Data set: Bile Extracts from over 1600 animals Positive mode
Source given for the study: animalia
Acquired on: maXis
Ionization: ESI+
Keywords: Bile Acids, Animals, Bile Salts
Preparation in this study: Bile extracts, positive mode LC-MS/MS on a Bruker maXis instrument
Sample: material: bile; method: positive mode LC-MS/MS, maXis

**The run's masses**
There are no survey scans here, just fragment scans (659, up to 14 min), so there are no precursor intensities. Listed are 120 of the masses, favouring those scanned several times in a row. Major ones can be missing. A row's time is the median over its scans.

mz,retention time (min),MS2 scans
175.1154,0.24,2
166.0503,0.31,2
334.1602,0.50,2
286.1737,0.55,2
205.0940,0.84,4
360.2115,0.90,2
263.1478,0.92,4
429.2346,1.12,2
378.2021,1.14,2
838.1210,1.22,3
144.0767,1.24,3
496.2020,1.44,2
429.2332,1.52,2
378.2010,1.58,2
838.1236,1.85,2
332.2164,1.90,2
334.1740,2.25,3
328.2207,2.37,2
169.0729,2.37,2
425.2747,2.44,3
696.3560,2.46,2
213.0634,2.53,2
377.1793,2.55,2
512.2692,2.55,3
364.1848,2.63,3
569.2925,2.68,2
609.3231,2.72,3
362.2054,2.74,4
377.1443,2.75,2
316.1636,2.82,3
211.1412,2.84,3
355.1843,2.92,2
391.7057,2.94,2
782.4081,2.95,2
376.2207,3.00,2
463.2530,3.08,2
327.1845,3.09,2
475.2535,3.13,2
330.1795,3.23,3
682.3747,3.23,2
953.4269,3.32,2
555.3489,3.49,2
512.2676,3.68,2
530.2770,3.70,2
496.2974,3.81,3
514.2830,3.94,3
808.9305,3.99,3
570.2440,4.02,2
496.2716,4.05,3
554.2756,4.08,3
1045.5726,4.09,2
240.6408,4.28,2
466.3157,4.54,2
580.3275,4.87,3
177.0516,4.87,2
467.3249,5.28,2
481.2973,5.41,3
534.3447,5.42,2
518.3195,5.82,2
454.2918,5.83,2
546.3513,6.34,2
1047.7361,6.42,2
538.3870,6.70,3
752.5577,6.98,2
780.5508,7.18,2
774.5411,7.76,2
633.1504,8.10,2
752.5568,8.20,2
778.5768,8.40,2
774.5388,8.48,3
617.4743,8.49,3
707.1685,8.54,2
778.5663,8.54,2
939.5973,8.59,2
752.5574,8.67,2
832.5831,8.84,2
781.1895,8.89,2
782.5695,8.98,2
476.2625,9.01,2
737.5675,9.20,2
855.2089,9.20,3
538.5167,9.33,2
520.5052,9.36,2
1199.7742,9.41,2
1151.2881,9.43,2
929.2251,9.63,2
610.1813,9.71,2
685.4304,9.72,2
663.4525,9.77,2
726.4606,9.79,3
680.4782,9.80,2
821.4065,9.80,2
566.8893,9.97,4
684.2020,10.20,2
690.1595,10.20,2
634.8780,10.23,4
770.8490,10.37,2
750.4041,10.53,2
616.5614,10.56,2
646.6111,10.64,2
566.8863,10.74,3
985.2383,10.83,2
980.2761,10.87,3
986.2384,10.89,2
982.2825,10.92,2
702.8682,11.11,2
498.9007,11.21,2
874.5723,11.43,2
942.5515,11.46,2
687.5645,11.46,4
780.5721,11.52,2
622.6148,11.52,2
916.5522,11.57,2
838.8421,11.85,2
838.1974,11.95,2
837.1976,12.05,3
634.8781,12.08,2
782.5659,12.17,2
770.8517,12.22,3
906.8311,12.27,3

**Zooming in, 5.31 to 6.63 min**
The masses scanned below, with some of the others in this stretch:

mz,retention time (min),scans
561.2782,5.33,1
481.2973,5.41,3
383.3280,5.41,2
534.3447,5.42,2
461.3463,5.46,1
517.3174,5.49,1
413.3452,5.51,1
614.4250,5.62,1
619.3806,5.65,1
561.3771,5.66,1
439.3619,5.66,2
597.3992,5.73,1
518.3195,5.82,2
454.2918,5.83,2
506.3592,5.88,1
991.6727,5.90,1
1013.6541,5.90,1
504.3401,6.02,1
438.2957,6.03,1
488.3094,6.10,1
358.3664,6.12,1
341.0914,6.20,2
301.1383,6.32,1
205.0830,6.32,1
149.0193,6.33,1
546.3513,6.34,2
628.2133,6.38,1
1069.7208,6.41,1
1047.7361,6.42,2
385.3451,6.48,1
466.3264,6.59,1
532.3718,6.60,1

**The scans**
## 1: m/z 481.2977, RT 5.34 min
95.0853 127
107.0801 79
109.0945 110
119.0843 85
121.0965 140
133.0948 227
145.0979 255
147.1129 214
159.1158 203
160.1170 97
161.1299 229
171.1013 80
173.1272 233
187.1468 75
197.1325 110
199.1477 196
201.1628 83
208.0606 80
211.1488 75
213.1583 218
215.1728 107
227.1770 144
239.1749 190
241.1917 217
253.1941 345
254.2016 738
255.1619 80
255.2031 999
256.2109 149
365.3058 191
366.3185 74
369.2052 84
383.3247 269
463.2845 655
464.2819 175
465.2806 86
Tentative composition C27H45O5S+. A better scan would help confirm this. Much of the strong signal is not assigned to this ion.

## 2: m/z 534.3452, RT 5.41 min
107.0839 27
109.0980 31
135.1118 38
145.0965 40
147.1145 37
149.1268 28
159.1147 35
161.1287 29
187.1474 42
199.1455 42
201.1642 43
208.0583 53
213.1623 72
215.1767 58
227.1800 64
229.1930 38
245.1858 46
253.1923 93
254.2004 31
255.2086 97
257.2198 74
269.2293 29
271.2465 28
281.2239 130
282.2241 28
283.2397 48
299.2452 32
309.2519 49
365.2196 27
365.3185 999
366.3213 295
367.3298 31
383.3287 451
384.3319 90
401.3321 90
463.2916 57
Composition C27H52NO7S+; not identified further. A better scan would help confirm this.

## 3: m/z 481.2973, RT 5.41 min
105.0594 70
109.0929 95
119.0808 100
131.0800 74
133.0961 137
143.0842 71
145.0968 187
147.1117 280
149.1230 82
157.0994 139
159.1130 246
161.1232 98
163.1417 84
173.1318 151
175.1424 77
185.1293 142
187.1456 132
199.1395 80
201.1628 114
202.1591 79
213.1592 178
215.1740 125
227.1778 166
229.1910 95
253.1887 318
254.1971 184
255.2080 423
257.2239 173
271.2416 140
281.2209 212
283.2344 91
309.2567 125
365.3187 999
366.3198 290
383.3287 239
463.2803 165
Composition C27H45O5S+; not identified further. A better scan would help confirm this. Much of the strong signal is not assigned to this ion.

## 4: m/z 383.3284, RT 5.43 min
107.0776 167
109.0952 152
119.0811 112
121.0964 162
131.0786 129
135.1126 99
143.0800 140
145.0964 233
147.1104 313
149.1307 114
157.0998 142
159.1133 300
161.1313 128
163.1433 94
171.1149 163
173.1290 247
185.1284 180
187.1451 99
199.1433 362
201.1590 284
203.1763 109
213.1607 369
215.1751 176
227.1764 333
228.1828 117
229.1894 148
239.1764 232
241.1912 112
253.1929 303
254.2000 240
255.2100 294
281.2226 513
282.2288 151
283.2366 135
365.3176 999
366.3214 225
Composition C27H43O+; not identified further. A better scan would help confirm this. Much of the strong signal is not assigned to this ion.

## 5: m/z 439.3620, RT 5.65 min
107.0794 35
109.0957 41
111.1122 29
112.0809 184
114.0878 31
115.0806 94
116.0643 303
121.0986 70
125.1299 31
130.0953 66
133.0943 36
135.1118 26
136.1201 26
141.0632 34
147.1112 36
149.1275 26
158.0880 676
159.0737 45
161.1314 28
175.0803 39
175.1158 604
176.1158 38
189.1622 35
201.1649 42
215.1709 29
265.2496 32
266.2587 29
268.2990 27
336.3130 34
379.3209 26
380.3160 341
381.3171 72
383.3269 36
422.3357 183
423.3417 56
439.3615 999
Composition C24H47N4O3+; not identified further. A better scan would help confirm this. Much of the strong signal is not assigned to this ion.

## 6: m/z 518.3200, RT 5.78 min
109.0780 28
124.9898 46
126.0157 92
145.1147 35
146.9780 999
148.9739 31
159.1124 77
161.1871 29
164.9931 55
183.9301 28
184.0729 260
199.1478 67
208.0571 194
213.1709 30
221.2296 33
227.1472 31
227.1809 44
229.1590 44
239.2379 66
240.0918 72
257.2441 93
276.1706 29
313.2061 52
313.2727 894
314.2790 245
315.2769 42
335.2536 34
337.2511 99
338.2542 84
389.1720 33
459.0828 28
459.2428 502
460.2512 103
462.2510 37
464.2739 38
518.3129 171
Tentative composition C24H50NNaO7P+. Likely class: Glycerophospholipids.
Peaks: 126.0157 C3H5NNaO3+; 199.1478 C15H19+; 227.1809 C17H23+; 229.1590 C16H21O+; 239.2379 C16H31O+; 257.2441 C16H33O2+; 313.2727 C19H37O3+; 459.2428 C21H41NaO7P+ (C3H9N lost)

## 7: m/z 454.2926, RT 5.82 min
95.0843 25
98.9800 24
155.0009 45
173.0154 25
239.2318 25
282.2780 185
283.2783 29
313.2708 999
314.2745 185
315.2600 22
Lipid: LPE 16:0 (C21H44NO7P, [M+H]+).
Peaks: 282.2780 C18H36NO+; 313.2708 C19H37O3+

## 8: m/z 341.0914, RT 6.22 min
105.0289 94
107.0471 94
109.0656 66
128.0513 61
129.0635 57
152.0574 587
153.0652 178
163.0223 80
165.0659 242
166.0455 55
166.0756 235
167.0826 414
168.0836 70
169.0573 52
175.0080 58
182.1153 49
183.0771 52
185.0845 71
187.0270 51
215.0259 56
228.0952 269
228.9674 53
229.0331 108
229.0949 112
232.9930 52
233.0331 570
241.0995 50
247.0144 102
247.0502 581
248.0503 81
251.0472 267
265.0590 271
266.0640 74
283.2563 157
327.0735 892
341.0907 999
C19H18O4P+; most likely C19H17O4P as [M+H]+. No structure assigned.

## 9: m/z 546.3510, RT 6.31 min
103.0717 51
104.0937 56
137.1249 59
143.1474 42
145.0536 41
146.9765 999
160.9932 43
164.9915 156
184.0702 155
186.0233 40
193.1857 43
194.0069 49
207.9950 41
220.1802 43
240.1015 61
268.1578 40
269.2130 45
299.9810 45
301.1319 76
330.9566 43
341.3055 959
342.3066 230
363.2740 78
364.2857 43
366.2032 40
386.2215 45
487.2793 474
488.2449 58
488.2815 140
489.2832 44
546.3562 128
Probably LPC 18:0, C26H54NO7P, as [M+Na]+.
Peaks: 164.9915 C2H7NaO5P+; 341.3055 C21H41O3+; 487.2793 C23H45NaO7P+ (C3H9N lost); 546.3562 precursor

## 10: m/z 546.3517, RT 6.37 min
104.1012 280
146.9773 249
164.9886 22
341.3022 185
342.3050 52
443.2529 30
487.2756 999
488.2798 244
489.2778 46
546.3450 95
Probably LPC 18:0, C26H54NO7P, as [M+Na]+.
Peaks: 341.3022 C21H41O3+; 487.2756 C23H45NaO7P+ (C3H9N lost)

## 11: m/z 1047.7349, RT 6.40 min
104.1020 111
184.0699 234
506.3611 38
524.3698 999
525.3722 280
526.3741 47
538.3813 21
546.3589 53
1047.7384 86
Appears at about the same time as scan 9, and the two masses fit one molecule, C26H54NO7P, as [M+Na]+ there and [2M+H]+ here. That would make the ion C52H109N2O14P2+.

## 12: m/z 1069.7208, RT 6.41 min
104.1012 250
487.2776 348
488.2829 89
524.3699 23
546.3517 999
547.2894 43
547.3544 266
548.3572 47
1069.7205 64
Elutes with scan 9, and together they fit one molecule, C26H54NO7P, as [M+Na]+ there and [2M+Na]+ here. So this ion is probably C52H108N2NaO14P2+.

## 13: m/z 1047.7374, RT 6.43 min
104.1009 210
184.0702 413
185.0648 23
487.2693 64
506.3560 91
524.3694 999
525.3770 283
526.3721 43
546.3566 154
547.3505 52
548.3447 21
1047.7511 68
Comes out with scan 9, and together they fit one molecule, C26H54NO7P, as [M+Na]+ there and [2M+H]+ here. That would make the ion C52H109N2O14P2+.

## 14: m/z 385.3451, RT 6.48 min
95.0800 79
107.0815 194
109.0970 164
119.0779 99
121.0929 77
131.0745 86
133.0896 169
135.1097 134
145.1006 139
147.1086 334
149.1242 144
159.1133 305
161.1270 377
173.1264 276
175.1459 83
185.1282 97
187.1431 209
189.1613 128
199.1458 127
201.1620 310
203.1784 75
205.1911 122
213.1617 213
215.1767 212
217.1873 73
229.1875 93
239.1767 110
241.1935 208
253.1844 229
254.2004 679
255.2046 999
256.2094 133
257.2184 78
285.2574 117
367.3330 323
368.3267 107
Composition C27H45O+; not identified further. Much of the strong signal is not assigned to this ion.

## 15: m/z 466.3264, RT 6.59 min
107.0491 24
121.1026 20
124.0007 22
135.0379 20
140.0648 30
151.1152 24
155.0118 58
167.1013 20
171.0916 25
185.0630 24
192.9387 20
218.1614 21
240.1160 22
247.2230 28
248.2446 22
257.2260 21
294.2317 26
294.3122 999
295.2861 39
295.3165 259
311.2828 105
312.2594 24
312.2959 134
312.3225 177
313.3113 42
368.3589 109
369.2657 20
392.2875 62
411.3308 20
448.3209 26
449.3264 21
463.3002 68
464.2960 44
Composition C23H49NO6P+; not identified further. A better scan would help confirm this.
Peaks: 294.3122 C20H40N+; 312.3225 C20H42NO+; 313.3113 C20H41O2+; 392.2875 C20H43NO4P+ (C3H6O2 lost)

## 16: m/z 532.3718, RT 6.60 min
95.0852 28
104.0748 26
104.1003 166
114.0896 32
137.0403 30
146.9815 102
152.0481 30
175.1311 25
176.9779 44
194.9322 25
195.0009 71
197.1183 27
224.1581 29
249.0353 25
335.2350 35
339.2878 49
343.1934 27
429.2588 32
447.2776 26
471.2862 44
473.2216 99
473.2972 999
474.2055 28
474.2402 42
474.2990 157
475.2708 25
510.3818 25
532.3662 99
A weak lead: PC O-18:0, C26H56NO6P, [M+Na]+.
Peaks: 146.9815 C2H5NaO4P+; 473.2972 C23H47NaO6P+ (C3H9N lost)

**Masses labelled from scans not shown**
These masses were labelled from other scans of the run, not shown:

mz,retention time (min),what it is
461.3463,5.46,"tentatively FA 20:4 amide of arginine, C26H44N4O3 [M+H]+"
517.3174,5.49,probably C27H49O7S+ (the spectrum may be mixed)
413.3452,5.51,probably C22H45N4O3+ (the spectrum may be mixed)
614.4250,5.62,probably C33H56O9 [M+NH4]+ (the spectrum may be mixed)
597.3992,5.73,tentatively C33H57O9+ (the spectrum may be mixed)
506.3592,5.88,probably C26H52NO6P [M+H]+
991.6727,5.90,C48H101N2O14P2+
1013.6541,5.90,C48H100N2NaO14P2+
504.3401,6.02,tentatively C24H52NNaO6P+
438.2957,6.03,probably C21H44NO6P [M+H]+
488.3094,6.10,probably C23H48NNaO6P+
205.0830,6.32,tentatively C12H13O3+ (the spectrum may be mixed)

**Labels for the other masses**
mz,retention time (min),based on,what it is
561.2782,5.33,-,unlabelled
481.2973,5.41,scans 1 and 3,tentatively C27H45O5S+ (the spectrum may be mixed)
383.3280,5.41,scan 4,probably C27H43O+ (the spectrum may be mixed)
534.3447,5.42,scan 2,probably C27H52NO7S+
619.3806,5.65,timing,probably [M+Na]+ of the molecule that gives 614.4250 (C33H56O9)
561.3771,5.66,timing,probably [M+H-2H2O]+ of the molecule that gives 614.4250 (C33H56O9)
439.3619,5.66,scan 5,probably C24H47N4O3+ (the spectrum may be mixed)
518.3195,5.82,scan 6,tentatively C24H50NNaO7P+
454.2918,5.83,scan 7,"LPE 16:0, C21H44NO7P [M+H]+"
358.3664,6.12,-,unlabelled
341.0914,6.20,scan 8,probably C19H17O4P [M+H]+
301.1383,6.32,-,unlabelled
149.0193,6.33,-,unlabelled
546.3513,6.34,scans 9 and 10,"likely LPC 18:0, C26H54NO7P [M+Na]+"
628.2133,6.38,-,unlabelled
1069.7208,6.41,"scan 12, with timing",probably [2M+Na]+ of the molecule that gives 546.3513 (likely LPC 18:0)
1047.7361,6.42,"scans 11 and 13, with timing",probably [2M+H]+ of the molecule that gives 546.3513 (likely LPC 18:0)
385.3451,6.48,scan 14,probably C27H45O+ (the spectrum may be mixed)
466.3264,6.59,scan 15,probably C23H49NO6P+
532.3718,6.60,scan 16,"tentatively PC O-18:0, C26H56NO6P [M+Na]+"

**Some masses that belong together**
- At 5.62 min, 3 masses probably come from one molecule, C33H56O9: 614.4250 [M+NH4]+, 619.3806 [M+Na]+ and 561.3771 [M+H-2H2O]+.
- At 6.34 min, 3 masses probably come from one molecule, likely LPC 18:0 (C26H54NO7P): 546.3513 [M+Na]+, 1047.7361 [2M+H]+ and 1069.7208 [2M+Na]+.